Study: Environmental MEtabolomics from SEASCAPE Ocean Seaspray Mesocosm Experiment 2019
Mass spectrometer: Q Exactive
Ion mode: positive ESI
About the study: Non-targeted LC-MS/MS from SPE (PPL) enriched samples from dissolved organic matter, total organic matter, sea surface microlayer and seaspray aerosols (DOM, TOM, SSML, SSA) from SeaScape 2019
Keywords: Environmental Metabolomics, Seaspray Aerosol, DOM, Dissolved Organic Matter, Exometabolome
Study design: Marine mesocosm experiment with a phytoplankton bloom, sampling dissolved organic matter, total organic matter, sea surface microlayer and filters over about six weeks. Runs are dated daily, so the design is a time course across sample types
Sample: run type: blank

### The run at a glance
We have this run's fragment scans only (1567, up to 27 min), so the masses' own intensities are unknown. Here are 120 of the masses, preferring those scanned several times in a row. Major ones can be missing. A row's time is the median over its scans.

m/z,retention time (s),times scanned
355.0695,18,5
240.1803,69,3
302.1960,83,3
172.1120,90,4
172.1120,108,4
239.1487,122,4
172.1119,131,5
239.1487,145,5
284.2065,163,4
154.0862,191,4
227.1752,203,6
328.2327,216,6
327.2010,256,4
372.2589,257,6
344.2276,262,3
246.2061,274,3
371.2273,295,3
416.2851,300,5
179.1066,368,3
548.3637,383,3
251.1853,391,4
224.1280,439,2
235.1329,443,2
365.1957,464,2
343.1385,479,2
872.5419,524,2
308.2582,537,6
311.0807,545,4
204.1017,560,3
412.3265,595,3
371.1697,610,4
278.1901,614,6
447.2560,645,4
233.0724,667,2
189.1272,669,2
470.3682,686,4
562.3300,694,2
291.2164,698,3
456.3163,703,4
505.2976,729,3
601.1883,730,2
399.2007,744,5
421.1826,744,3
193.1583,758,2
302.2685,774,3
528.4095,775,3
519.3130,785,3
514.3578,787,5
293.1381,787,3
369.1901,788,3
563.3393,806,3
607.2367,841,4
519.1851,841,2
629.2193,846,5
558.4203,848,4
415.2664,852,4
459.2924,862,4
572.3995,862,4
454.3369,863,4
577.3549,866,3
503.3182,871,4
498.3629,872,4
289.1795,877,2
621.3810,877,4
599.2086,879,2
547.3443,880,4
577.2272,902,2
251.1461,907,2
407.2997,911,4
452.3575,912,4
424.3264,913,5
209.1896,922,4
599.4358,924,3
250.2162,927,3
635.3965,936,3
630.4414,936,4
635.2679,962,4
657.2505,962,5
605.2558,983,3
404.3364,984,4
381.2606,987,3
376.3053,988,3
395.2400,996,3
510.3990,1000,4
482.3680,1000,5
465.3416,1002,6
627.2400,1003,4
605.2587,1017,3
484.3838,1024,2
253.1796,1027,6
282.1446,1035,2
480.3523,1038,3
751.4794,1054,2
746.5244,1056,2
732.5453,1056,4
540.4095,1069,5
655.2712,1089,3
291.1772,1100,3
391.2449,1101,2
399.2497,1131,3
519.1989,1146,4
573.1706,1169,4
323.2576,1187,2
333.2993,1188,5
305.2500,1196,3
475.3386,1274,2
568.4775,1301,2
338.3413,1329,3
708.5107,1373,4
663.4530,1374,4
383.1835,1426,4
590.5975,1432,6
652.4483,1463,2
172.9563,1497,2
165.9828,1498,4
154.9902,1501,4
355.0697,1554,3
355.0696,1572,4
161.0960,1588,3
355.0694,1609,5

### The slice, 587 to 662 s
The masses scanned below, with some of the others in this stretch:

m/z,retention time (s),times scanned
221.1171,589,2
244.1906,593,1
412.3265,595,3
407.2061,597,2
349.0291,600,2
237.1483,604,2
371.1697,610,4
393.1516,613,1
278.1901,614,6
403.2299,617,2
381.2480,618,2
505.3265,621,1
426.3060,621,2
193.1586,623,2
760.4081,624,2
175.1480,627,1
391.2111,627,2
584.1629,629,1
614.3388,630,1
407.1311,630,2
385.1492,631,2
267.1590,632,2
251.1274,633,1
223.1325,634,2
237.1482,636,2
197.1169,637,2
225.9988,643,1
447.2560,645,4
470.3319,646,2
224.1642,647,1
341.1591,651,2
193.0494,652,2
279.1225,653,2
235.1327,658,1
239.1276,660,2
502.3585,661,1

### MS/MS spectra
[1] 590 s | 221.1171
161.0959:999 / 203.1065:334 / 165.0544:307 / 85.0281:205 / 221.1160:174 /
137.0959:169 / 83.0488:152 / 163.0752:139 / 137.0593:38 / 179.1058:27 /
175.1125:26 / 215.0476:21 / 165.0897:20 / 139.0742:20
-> Composition C13H17O3+; not identified further. (p = 1.00).
Annotated peaks:
- 221.1160: C13H17O3+ (precursor)
- 203.1065: C13H15O2+ (H2O lost)
- 165.0544: C9H9O3+ (C4H8 lost)
- 163.0752: C10H11O2+ (C3H6O lost)
- 161.0959: C11H13O+ (C2H4O2 lost)
- 137.0959: C9H13O+ (C4H4O2 lost)
- 85.0281: C4H5O2+
- 83.0488: C5H7O+

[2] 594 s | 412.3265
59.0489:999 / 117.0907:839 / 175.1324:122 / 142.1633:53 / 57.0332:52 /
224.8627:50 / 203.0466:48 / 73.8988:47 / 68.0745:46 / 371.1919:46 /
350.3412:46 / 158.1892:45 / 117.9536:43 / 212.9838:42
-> Likely formula C20H42O7 ([M+NH4]+, ion C20H46NO7+). (p = 0.96). Likely class: Organooxygen compounds.
Candidates for C20H42O7 [M+NH4]+, with the chance of each:
- CCOC(C)COC(C)COC(C)COC(C)COC(C)COC(C)CO 24%
- CCOCC(C)OCC(C)OCC(C)OCC(C)OCC(C)OCC(C)O 20%
- other 56%
Annotated peaks:
- 175.1324: C9H19O3+
- 158.1892: C10H24N+
- 117.0907: C6H13O2+
- 59.0489: C3H7O+
- 57.0332: C3H5O+

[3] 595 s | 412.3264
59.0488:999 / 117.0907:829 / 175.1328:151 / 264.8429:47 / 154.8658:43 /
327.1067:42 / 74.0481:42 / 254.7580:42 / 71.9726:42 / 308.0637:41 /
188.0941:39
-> Likely formula C20H42O7 ([M+NH4]+, ion C20H46NO7+). (p = 0.97). Likely class: Organooxygen compounds.
Candidates for C20H42O7 [M+NH4]+, with the chance of each:
- CCOC(C)COC(C)COC(C)COC(C)COC(C)COC(C)CO 24%
- CCOCC(C)OCC(C)OCC(C)OCC(C)OCC(C)OCC(C)O 20%
- other 56%
Annotated peaks:
- 175.1328: C9H19O3+
- 117.0907: C6H13O2+
- 59.0488: C3H7O+

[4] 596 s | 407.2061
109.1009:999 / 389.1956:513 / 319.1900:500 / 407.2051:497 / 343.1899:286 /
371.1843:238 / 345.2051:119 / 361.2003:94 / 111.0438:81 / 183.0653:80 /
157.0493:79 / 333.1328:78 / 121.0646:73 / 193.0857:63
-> Likely formula C22H30O7 ([M+H]+, ion C22H31O7+). (p = 0.91).
Annotated peaks:
- 407.2051: C22H31O7+ (precursor)
- 389.1956: C22H29O6+ (H2O lost)
- 371.1843: C22H27O5+ (2 H2O lost)
- 361.2003: C21H29O5+ (CH2O2 lost)
- 345.2051: C21H29O4+ (CH2O3 lost)
- 343.1899: C21H27O4+ (CH2O2 + H2O lost)
- 333.1328: C18H21O6+ (C4H10O lost)
- 319.1900: C19H27O4+ (C3H4O3 lost)
- 193.0857: C11H13O3+
- 183.0653: C9H11O4+
- 157.0493: C7H9O4+
- 121.0646: C8H9O+
- 111.0438: C6H7O2+
- 109.1009: C8H13+

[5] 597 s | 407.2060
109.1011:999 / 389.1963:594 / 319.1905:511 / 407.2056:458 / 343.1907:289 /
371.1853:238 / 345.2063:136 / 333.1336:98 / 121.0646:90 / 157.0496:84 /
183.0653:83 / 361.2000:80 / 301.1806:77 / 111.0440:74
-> Likely formula C22H30O7 ([M+H]+, ion C22H31O7+). (p = 0.91).
Annotated peaks:
- 407.2056: C22H31O7+ (precursor)
- 389.1963: C22H29O6+ (H2O lost)
- 371.1853: C22H27O5+ (2 H2O lost)
- 361.2000: C21H29O5+ (CH2O2 lost)
- 345.2063: C21H29O4+ (CH2O3 lost)
- 343.1907: C21H27O4+ (CH2O2 + H2O lost)
- 333.1336: C18H21O6+ (C4H10O lost)
- 319.1905: C19H27O4+ (C3H4O3 lost)
- 183.0653: C9H11O4+
- 157.0496: C7H9O4+
- 121.0646: C8H9O+
- 111.0440: C6H7O2+
- 109.1011: C8H13+

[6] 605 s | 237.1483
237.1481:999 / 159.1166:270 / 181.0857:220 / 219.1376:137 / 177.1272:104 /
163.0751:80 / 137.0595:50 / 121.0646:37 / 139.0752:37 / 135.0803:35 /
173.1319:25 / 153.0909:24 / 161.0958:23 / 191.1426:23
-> Likely formula C14H20O3 ([M+H]+, ion C14H21O3+). (p = 0.89).
Annotated peaks:
- 237.1481: C14H21O3+ (precursor)
- 219.1376: C14H19O2+ (H2O lost)
- 191.1426: C13H19O+ (CH2O2 lost)
- 181.0857: C10H13O3+ (C4H8 lost)
- 177.1272: C12H17O+ (C2H4O2 lost)
- 173.1319: C13H17+ (CH2O2 + H2O lost)
- 163.0751: C10H11O2+ (C4H10O lost)
- 161.0958: C11H13O+ (C3H8O2 lost)
- 159.1166: C12H15+ (C2H6O3 lost)
- 153.0909: C9H13O2+ (C5H8O lost)
- 139.0752: C8H11O2+ (C6H10O lost)
- 137.0595: C8H9O2+
- 135.0803: C9H11O+
- 121.0646: C8H9O+

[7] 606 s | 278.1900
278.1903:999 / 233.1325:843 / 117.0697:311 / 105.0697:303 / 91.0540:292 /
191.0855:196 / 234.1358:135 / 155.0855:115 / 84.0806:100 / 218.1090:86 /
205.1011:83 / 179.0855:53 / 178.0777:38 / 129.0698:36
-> Neutral formula C20H23N ([M+H]+); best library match Amitriptyline, SMILES CN(C)CCC=C1c2ccccc2CCc2ccccc21.
Annotated peaks:
- 278.1903: C20H24N+ (precursor)
- 233.1325: C18H17+ (C2H7N lost)
- 218.1090: C17H14+•
- 205.1011: C16H13+ (C4H11N lost)
- 191.0855: C15H11+ (C5H13N lost)
- 179.0855: C14H11+ (C6H13N lost)
- 155.0855: C12H11+
- 129.0698: C10H9+
- 117.0697: C9H9+
- 105.0697: C8H9+
- 91.0540: C7H7+ benzyl/tropylium
- 84.0806: C5H10N+

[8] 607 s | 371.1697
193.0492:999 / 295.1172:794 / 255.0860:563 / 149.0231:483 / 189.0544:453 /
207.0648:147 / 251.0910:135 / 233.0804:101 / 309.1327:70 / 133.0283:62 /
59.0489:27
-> Likely formula C18H26O8 ([M+H]+, ion C18H27O8+). (p = 0.97). Likely class: Benzene and substituted derivatives.
Annotated peaks:
- 309.1327: C16H21O6+ (C2H6O2 lost)
- 295.1172: C15H19O6+ (C3H8O2 lost)
- 255.0860: C12H15O6+
- 251.0910: C13H15O5+
- 207.0648: C11H11O4+
- 193.0492: C10H9O4+
- 189.0544: C11H9O3+
- 149.0231: C8H5O3+
- 133.0283: C8H5O2+

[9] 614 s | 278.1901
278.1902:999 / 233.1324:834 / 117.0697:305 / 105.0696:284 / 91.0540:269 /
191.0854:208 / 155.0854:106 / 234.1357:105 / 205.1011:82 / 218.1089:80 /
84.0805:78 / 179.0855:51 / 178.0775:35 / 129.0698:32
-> Level 2: Amitriptyline | C20H23N | [M+H]+ | CN(C)CCC=C1c2ccccc2CCc2ccccc21. (Dibenzocycloheptenes).
Annotated peaks:
- 278.1902: C20H24N+ (precursor)
- 233.1324: C18H17+ (C2H7N lost)
- 205.1011: C16H13+ (C4H11N lost)
- 191.0854: C15H11+ (C5H13N lost)
- 179.0855: C14H11+ (C6H13N lost)
- 155.0854: C12H11+
- 129.0698: C10H9+
- 117.0697: C9H9+
- 105.0696: C8H9+
- 91.0540: C7H7+ benzyl/tropylium
- 84.0805: C5H10N+

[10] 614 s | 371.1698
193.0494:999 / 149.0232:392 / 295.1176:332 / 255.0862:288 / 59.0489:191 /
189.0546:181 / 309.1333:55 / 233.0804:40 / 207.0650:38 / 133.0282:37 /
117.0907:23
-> Likely formula C18H26O8 ([M+H]+, ion C18H27O8+). (p = 0.97).
Annotated peaks:
- 309.1333: C16H21O6+ (C2H6O2 lost)
- 295.1176: C15H19O6+ (C3H8O2 lost)
- 255.0862: C12H15O6+
- 193.0494: C10H9O4+
- 189.0546: C11H9O3+
- 149.0232: C8H5O3+
- 59.0489: C3H7O+

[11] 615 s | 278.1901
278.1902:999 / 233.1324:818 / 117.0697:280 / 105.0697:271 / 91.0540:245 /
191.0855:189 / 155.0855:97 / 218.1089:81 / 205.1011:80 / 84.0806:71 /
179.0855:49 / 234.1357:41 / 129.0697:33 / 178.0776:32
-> Level 2: Amitriptyline | C20H23N | [M+H]+ | CN(C)CCC=C1c2ccccc2CCc2ccccc21.
Annotated peaks:
- 278.1902: C20H24N+ (precursor)
- 233.1324: C18H17+ (C2H7N lost)
- 205.1011: C16H13+ (C4H11N lost)
- 191.0855: C15H11+ (C5H13N lost)
- 179.0855: C14H11+ (C6H13N lost)
- 155.0855: C12H11+
- 129.0697: C10H9+
- 117.0697: C9H9+
- 105.0697: C8H9+
- 91.0540: C7H7+ benzyl/tropylium
- 84.0806: C5H10N+

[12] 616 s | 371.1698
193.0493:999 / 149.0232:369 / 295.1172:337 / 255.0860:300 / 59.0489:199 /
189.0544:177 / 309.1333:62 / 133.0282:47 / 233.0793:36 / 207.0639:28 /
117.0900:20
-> Likely formula C18H26O8 ([M+H]+, ion C18H27O8+). (p = 0.97).
Annotated peaks:
- 309.1333: C16H21O6+ (C2H6O2 lost)
- 295.1172: C15H19O6+ (C3H8O2 lost)
- 255.0860: C12H15O6+
- 193.0493: C10H9O4+
- 189.0544: C11H9O3+
- 149.0232: C8H5O3+
- 133.0282: C8H5O2+
- 59.0489: C3H7O+

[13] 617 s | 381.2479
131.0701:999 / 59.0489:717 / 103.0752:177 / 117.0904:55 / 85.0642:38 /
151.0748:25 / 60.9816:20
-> Likely formula C18H36O8 ([M+H]+, ion C18H37O8+). (p = 0.96). Likely class: Organooxygen compounds.
Candidates for C18H36O8 [M+H]+, with the chance of each:
- CC(O)COC(C)COC(C)COC(C)COC(C)COC(C)C(=O)O (in silico) 18%
- CC(O)COC(C)COC(C)COC(C)C(=O)OC(C)COC(C)CO 5%
- CC(O)COC(C)COC(C)COC(C)COC(C)COCCC(=O)O 3%
- other 74%
Annotated peaks:
- 131.0701: C6H11O3+
- 117.0904: C6H13O2+
- 103.0752: C5H11O2+
- 59.0489: C3H7O+

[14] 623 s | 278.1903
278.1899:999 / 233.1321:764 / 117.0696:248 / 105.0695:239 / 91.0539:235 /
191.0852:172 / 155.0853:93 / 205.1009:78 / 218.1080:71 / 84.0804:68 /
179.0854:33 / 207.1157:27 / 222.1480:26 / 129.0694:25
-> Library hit: Amitriptyline; C20H23N; [M+H]+; c1cccc2c1C(=CCCN(C)C)c1ccccc1CC2. Compound class: Benzenoids / Dibenzocycloheptenes.
Annotated peaks:
- 278.1899: C20H24N+ (precursor)
- 233.1321: C18H17+ (C2H7N lost)
- 207.1157: C16H15+ (C4H9N lost)
- 205.1009: C16H13+ (C4H11N lost)
- 191.0852: C15H11+ (C5H13N lost)
- 179.0854: C14H11+ (C6H13N lost)
- 155.0853: C12H11+
- 129.0694: C10H9+
- 117.0696: C9H9+
- 105.0695: C8H9+
- 91.0539: C7H7+ benzyl/tropylium
- 84.0804: C5H10N+

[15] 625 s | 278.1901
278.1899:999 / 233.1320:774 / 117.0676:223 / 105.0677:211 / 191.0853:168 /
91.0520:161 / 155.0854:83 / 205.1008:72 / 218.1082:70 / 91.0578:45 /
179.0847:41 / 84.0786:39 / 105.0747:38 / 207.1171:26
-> Composition C20H24N+; not identified further. (p = 1.00).
Annotated peaks:
- 278.1899: C20H24N+ (precursor)
- 233.1320: C18H17+ (C2H7N lost)
- 205.1008: C16H13+ (C4H11N lost)
- 191.0853: C15H11+ (C5H13N lost)
- 179.0847: C14H11+ (C6H13N lost)
- 155.0854: C12H11+

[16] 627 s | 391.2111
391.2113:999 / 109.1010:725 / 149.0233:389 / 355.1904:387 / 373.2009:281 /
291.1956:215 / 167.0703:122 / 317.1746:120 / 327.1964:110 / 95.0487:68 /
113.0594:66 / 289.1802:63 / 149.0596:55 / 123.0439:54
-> Composition C22H31O6+; not identified further. (p = 1.00).
Annotated peaks:
- 391.2113: C22H31O6+ (precursor)
- 373.2009: C22H29O5+ (H2O lost)
- 355.1904: C22H27O4+ (2 H2O lost)
- 317.1746: C19H25O4+ (C3H6O2 lost)
- 291.1956: C18H27O3+
- 289.1802: C18H25O3+
- 167.0703: C9H11O3+
- 149.0596: C9H9O2+
- 149.0233: C8H5O3+
- 123.0439: C7H7O2+
- 113.0594: C6H9O2+
- 109.1010: C8H13+
- 95.0487: C6H7O+

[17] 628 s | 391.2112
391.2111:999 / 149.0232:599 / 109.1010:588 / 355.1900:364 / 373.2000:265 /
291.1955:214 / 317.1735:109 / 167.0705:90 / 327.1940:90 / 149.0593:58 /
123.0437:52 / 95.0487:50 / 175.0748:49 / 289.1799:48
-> Composition C22H31O6+; not identified further. (p = 1.00).
Annotated peaks:
- 391.2111: C22H31O6+ (precursor)
- 373.2000: C22H29O5+ (H2O lost)
- 355.1900: C22H27O4+ (2 H2O lost)
- 327.1940: C21H27O3+ (CH2O2 + H2O lost)
- 317.1735: C19H25O4+ (C3H6O2 lost)
- 291.1955: C18H27O3+
- 289.1799: C18H25O3+
- 175.0748: C11H11O2+
- 167.0705: C9H11O3+
- 149.0593: C9H9O2+
- 149.0232: C8H5O3+
- 123.0437: C7H7O2+
- 109.1010: C8H13+
- 95.0487: C6H7O+

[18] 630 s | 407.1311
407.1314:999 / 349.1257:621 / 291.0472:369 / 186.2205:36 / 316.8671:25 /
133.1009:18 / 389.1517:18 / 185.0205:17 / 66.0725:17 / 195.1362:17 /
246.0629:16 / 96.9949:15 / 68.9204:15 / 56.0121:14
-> Likely formula C18H24O9 ([M+Na]+, ion C18H24NaO9+). (p = 0.94). Likely class: Benzene and substituted derivatives.
Annotated peaks:
- 407.1314: C18H24NaO9+ (precursor)
- 349.1257: C16H22NaO7+ (C2H2O2 lost)
- 291.0472: C12H12NaO7+

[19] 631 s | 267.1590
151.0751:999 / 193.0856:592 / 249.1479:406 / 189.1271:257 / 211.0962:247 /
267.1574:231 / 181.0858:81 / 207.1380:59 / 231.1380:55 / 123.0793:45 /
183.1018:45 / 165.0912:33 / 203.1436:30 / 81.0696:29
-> Composition C15H23O4+; not identified further. (p = 1.00).
Annotated peaks:
- 267.1574: C15H23O4+ (precursor)
- 249.1479: C15H21O3+ (H2O lost)
- 231.1380: C15H19O2+ (2 H2O lost)
- 211.0962: C11H15O4+ (C4H8 lost)
- 207.1380: C13H19O2+ (C2H4O2 lost)
- 193.0856: C11H13O3+ (C4H10O lost)
- 189.1271: C13H17O+ (C2H6O3 lost)
- 183.1018: C10H15O3+ (C5H8O lost)
- 181.0858: C10H13O3+ (C5H10O lost)
- 151.0751: C9H11O2+
- 123.0793: C8H11O+

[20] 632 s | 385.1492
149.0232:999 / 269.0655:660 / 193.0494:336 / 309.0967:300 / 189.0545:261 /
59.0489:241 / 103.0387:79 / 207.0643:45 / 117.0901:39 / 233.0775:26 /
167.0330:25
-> Appears at about the same time as scan 18, and the two masses fit one molecule, C18H24O9, as [M+Na]+ there and [M+H]+ here. That would make the ion C18H25O9+.
Annotated peaks:
- 309.0967: C15H17O7+ (C3H8O2 lost)
- 269.0655: C12H13O7+
- 207.0643: C11H11O4+
- 193.0494: C10H9O4+
- 189.0545: C11H9O3+
- 149.0232: C8H5O3+
- 103.0387: C4H7O3+
- 59.0489: C3H7O+

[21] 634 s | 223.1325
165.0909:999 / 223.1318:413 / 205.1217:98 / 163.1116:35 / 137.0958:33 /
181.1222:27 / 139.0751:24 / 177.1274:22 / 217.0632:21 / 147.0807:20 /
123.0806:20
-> Likely formula C13H18O3 ([M+H]+, ion C13H19O3+). (p = 0.85).
Candidates for C13H18O3 [M+H]+, with the chance of each:
- 2,5,7,8-tetramethyl-3,4-dihydrochromene-2,6-diol, Cc1c(C)c2c(c(C)c1O)CCC(C)(O)O2 10%
- other 90%
Annotated peaks:
- 223.1318: C13H19O3+ (precursor)
- 205.1217: C13H17O2+ (H2O lost)
- 165.0909: C10H13O2+ (C3H6O lost)

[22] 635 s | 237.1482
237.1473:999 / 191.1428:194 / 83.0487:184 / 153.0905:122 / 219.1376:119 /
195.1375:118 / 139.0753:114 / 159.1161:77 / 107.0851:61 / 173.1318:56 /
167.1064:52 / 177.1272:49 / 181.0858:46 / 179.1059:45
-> Composition C14H21O3+; not identified further. (p = 1.00).
Annotated peaks:
- 237.1473: C14H21O3+ (precursor)
- 219.1376: C14H19O2+ (H2O lost)
- 195.1375: C12H19O2+ (C2H2O lost)
- 191.1428: C13H19O+ (CH2O2 lost)
- 181.0858: C10H13O3+ (C4H8 lost)
- 179.1059: C11H15O2+ (C3H6O lost)
- 177.1272: C12H17O+ (C2H4O2 lost)
- 173.1318: C13H17+ (CH2O2 + H2O lost)
- 167.1064: C10H15O2+ (C4H6O lost)
- 159.1161: C12H15+ (C2H6O3 lost)
- 153.0905: C9H13O2+ (C5H8O lost)
- 139.0753: C8H11O2+ (C6H10O lost)
- 107.0851: C8H11+
- 83.0487: C5H7O+

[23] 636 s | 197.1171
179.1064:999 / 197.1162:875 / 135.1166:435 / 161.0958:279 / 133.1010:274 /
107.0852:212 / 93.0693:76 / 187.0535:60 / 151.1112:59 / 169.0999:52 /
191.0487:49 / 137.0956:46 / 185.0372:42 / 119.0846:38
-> Loliolide, C11H16O3, [M+H]+, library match (level 2). SMILES CC1(C)CC(O)CC2(C)OC(=O)C=C12. Compound class: Organoheterocyclic compounds > Benzofurans.
Annotated peaks:
- 197.1162: C11H17O3+ (precursor)
- 179.1064: C11H15O2+ (H2O lost)
- 161.0958: C11H13O+ (2 H2O lost)
- 151.1112: C10H15O+ (CH2O2 lost)
- 137.0956: C9H13O+ (C2H4O2 lost)
- 135.1166: C10H15+ (CH2O3 lost)
- 133.1010: C10H13+ (CH2O2 + H2O lost)
- 119.0846: C9H11+ (C2H6O3 lost)
- 107.0852: C8H11+ (C3H6O3 lost)
- 93.0693: C7H9+

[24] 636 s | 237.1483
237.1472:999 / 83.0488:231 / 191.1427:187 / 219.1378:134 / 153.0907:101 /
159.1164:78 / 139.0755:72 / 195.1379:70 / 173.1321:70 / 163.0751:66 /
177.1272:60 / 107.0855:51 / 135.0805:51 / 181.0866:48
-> Composition C14H21O3+; not identified further. (p = 1.00).
Annotated peaks:
- 237.1472: C14H21O3+ (precursor)
- 219.1378: C14H19O2+ (H2O lost)
- 195.1379: C12H19O2+ (C2H2O lost)
- 191.1427: C13H19O+ (CH2O2 lost)
- 177.1272: C12H17O+ (C2H4O2 lost)
- 173.1321: C13H17+ (CH2O2 + H2O lost)
- 163.0751: C10H11O2+ (C4H10O lost)
- 159.1164: C12H15+ (C2H6O3 lost)
- 153.0907: C9H13O2+ (C5H8O lost)
- 139.0755: C8H11O2+ (C6H10O lost)
- 135.0805: C9H11O+
- 107.0855: C8H11+
- 83.0488: C5H7O+

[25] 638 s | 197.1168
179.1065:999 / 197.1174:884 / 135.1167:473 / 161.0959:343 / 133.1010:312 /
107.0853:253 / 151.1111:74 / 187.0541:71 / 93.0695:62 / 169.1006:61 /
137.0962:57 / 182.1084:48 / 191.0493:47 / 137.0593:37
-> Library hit: Loliolide; C11H16O3; [M+H]+; C1(C)(C)CC(O)CC2(C)OC(=O)C=C12. Regioisomers cannot be ruled out by MS2. (Organoheterocyclic compounds > Benzofurans).
Annotated peaks:
- 197.1174: C11H17O3+ (precursor)
- 179.1065: C11H15O2+ (H2O lost)
- 161.0959: C11H13O+ (2 H2O lost)
- 151.1111: C10H15O+ (CH2O2 lost)
- 137.0962: C9H13O+ (C2H4O2 lost)
- 137.0593: C8H9O2+ (C3H8O lost)
- 135.1167: C10H15+ (CH2O3 lost)
- 133.1010: C10H13+ (CH2O2 + H2O lost)
- 107.0853: C8H11+ (C3H6O3 lost)
- 93.0695: C7H9+

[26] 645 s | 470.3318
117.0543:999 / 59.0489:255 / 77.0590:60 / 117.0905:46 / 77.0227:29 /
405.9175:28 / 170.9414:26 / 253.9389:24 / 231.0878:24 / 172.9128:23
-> Likely formula C22H44O9 ([M+NH4]+, ion C22H48NO9+). (p = 0.92).
Annotated peaks:
- 117.0905: C6H13O2+
- 117.0543: C5H9O3+
- 77.0590: C3H9O2+
- 59.0489: C3H7O+

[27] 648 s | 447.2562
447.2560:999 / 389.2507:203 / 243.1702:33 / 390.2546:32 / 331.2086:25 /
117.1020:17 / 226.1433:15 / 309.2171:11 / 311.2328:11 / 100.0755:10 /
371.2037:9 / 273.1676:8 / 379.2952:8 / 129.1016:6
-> Likely formula C20H40O9 ([M+Na]+, ion C20H40NaO9+). (p = 0.91).
Candidates for C20H40O9 [M+Na]+, with the chance of each:
- CC(O)COC(C)COC(C)COC(C)COC(C)COC(C)COCC(=O)O (in silico) 5%
- CC(CO)OCC(C)OCC(C)OCC(C)OCC(C)OCC(C)OCC(=O)O (in silico) 5%
- O=C(O)COCCCOCCCOCCCOCCCOCCCOCCCO (in silico) 3%
- other 87%
Annotated peaks:
- 447.2560: C20H40NaO9+ (precursor)
- 389.2507: C18H38NaO7+ (C2H2O2 lost)
- 371.2037: C17H32NaO7+ (C3H8O2 lost)
- 331.2086: C15H32NaO6+
- 273.1676: C12H26NaO5+

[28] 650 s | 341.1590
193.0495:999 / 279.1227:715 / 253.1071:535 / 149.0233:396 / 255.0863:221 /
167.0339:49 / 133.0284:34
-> Likely formula C17H24O7 ([M+H]+, ion C17H25O7+). (p = 0.96).
Annotated peaks:
- 279.1227: C15H19O5+ (C2H6O2 lost)
- 255.0863: C12H15O6+ (C5H10O lost)
- 253.1071: C13H17O5+ (C4H8O2 lost)
- 193.0495: C10H9O4+
- 167.0339: C8H7O4+
- 149.0233: C8H5O3+

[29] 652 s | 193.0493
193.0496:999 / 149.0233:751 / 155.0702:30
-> Composition C10H9O4+; not identified further. (p = 0.99).
Annotated peaks:
- 193.0496: C10H9O4+ (precursor)
- 149.0233: C8H5O3+ (C2H4O lost)

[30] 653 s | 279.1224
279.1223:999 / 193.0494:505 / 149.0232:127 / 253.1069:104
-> Composition C15H19O5+; not identified further. (p = 0.99).
Annotated peaks:
- 279.1223: C15H19O5+ (precursor)
- 253.1069: C13H17O5+ (C2H2 lost)
- 193.0494: C10H9O4+ (C5H10O lost)
- 149.0232: C8H5O3+

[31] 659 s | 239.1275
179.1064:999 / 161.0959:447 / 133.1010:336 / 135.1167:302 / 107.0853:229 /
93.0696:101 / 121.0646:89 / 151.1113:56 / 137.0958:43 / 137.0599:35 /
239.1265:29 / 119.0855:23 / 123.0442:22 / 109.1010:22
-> Likely formula C13H18O4 ([M+H]+, ion C13H19O4+). (p = 0.98).
Candidates for C13H18O4 [M+H]+, with the chance of each:
- CC(=O)OC1CC(C)(C)C2=CC(=O)OC2(C)C1 (in silico) 17%
- CC(=O)OC1CCC2(C)OC(=O)C=C2C1(C)C 8%
- other 75%
Annotated peaks:
- 239.1265: C13H19O4+ (precursor)
- 179.1064: C11H15O2+ (C2H4O2 lost)
- 161.0959: C11H13O+ (C2H6O3 lost)
- 151.1113: C10H15O+ (C3H4O3 lost)
- 137.0958: C9H13O+
- 135.1167: C10H15+
- 133.1010: C10H13+
- 121.0646: C8H9O+
- 107.0853: C8H11+
- 93.0696: C7H9+

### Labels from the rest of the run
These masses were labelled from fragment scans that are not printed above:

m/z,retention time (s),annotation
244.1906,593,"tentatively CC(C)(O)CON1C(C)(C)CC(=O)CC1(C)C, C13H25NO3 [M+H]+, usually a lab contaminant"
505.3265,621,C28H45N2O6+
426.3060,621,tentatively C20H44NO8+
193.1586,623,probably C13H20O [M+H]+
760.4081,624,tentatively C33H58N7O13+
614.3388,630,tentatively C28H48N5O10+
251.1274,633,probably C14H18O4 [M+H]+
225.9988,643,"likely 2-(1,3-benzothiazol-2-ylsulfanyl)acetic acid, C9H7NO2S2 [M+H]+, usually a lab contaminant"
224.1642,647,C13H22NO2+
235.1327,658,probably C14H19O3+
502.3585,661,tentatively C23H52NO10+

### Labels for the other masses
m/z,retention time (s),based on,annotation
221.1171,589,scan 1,C13H17O3+
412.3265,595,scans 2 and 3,probably C20H42O7 [M+NH4]+
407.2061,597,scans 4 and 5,probably C22H30O7 [M+H]+
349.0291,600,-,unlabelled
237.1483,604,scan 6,probably C14H20O3 [M+H]+
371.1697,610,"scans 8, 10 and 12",probably C18H26O8 [M+H]+
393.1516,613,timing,probably [M+Na]+ of the molecule that gives 371.1697 (C18H26O8)
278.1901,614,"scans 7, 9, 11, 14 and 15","putatively Amitriptyline, C20H23N [M+H]+"
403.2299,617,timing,probably [M+Na]+ of the molecule that gives 381.2480 (C18H36O8)
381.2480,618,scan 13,probably C18H36O8 [M+H]+
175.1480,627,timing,probably [M+H-H2O]+ of the molecule that gives 193.1586 (C13H20O)
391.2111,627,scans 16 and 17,C22H31O6+
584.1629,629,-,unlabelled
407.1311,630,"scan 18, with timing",probably [M+Na]+ of the molecule that gives 385.1492 (C18H24O9)
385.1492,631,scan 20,probably C18H24O9 [M+H]+
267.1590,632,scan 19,C15H23O4+
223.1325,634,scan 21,probably C13H18O3 [M+H]+
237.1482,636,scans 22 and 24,C14H21O3+
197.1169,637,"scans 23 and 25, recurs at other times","putatively Loliolide, C11H16O3 [M+H]+ (perhaps background, or a peak's tail)"
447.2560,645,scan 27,probably C20H40O9 [M+Na]+
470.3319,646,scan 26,probably C22H44O9 [M+NH4]+
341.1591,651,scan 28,probably C17H24O7 [M+H]+
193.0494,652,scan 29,C10H9O4+
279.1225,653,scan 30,C15H19O5+
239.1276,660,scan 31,probably C13H18O4 [M+H]+

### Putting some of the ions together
- At 610 s, 2 masses probably come from one molecule, C18H26O8: 371.1697 [M+H]+ and 393.1516 [M+Na]+.
- At 618 s, 2 masses probably come from one molecule, C18H36O8: 381.2480 [M+H]+ and 403.2299 [M+Na]+.
- At 623 s, 2 masses probably come from one molecule, C13H20O: 193.1586 [M+H]+ and 175.1480 [M+H-H2O]+.
- At 631 s, 2 masses probably come from one molecule, C18H24O9: 385.1492 [M+H]+ and 407.1311 [M+Na]+.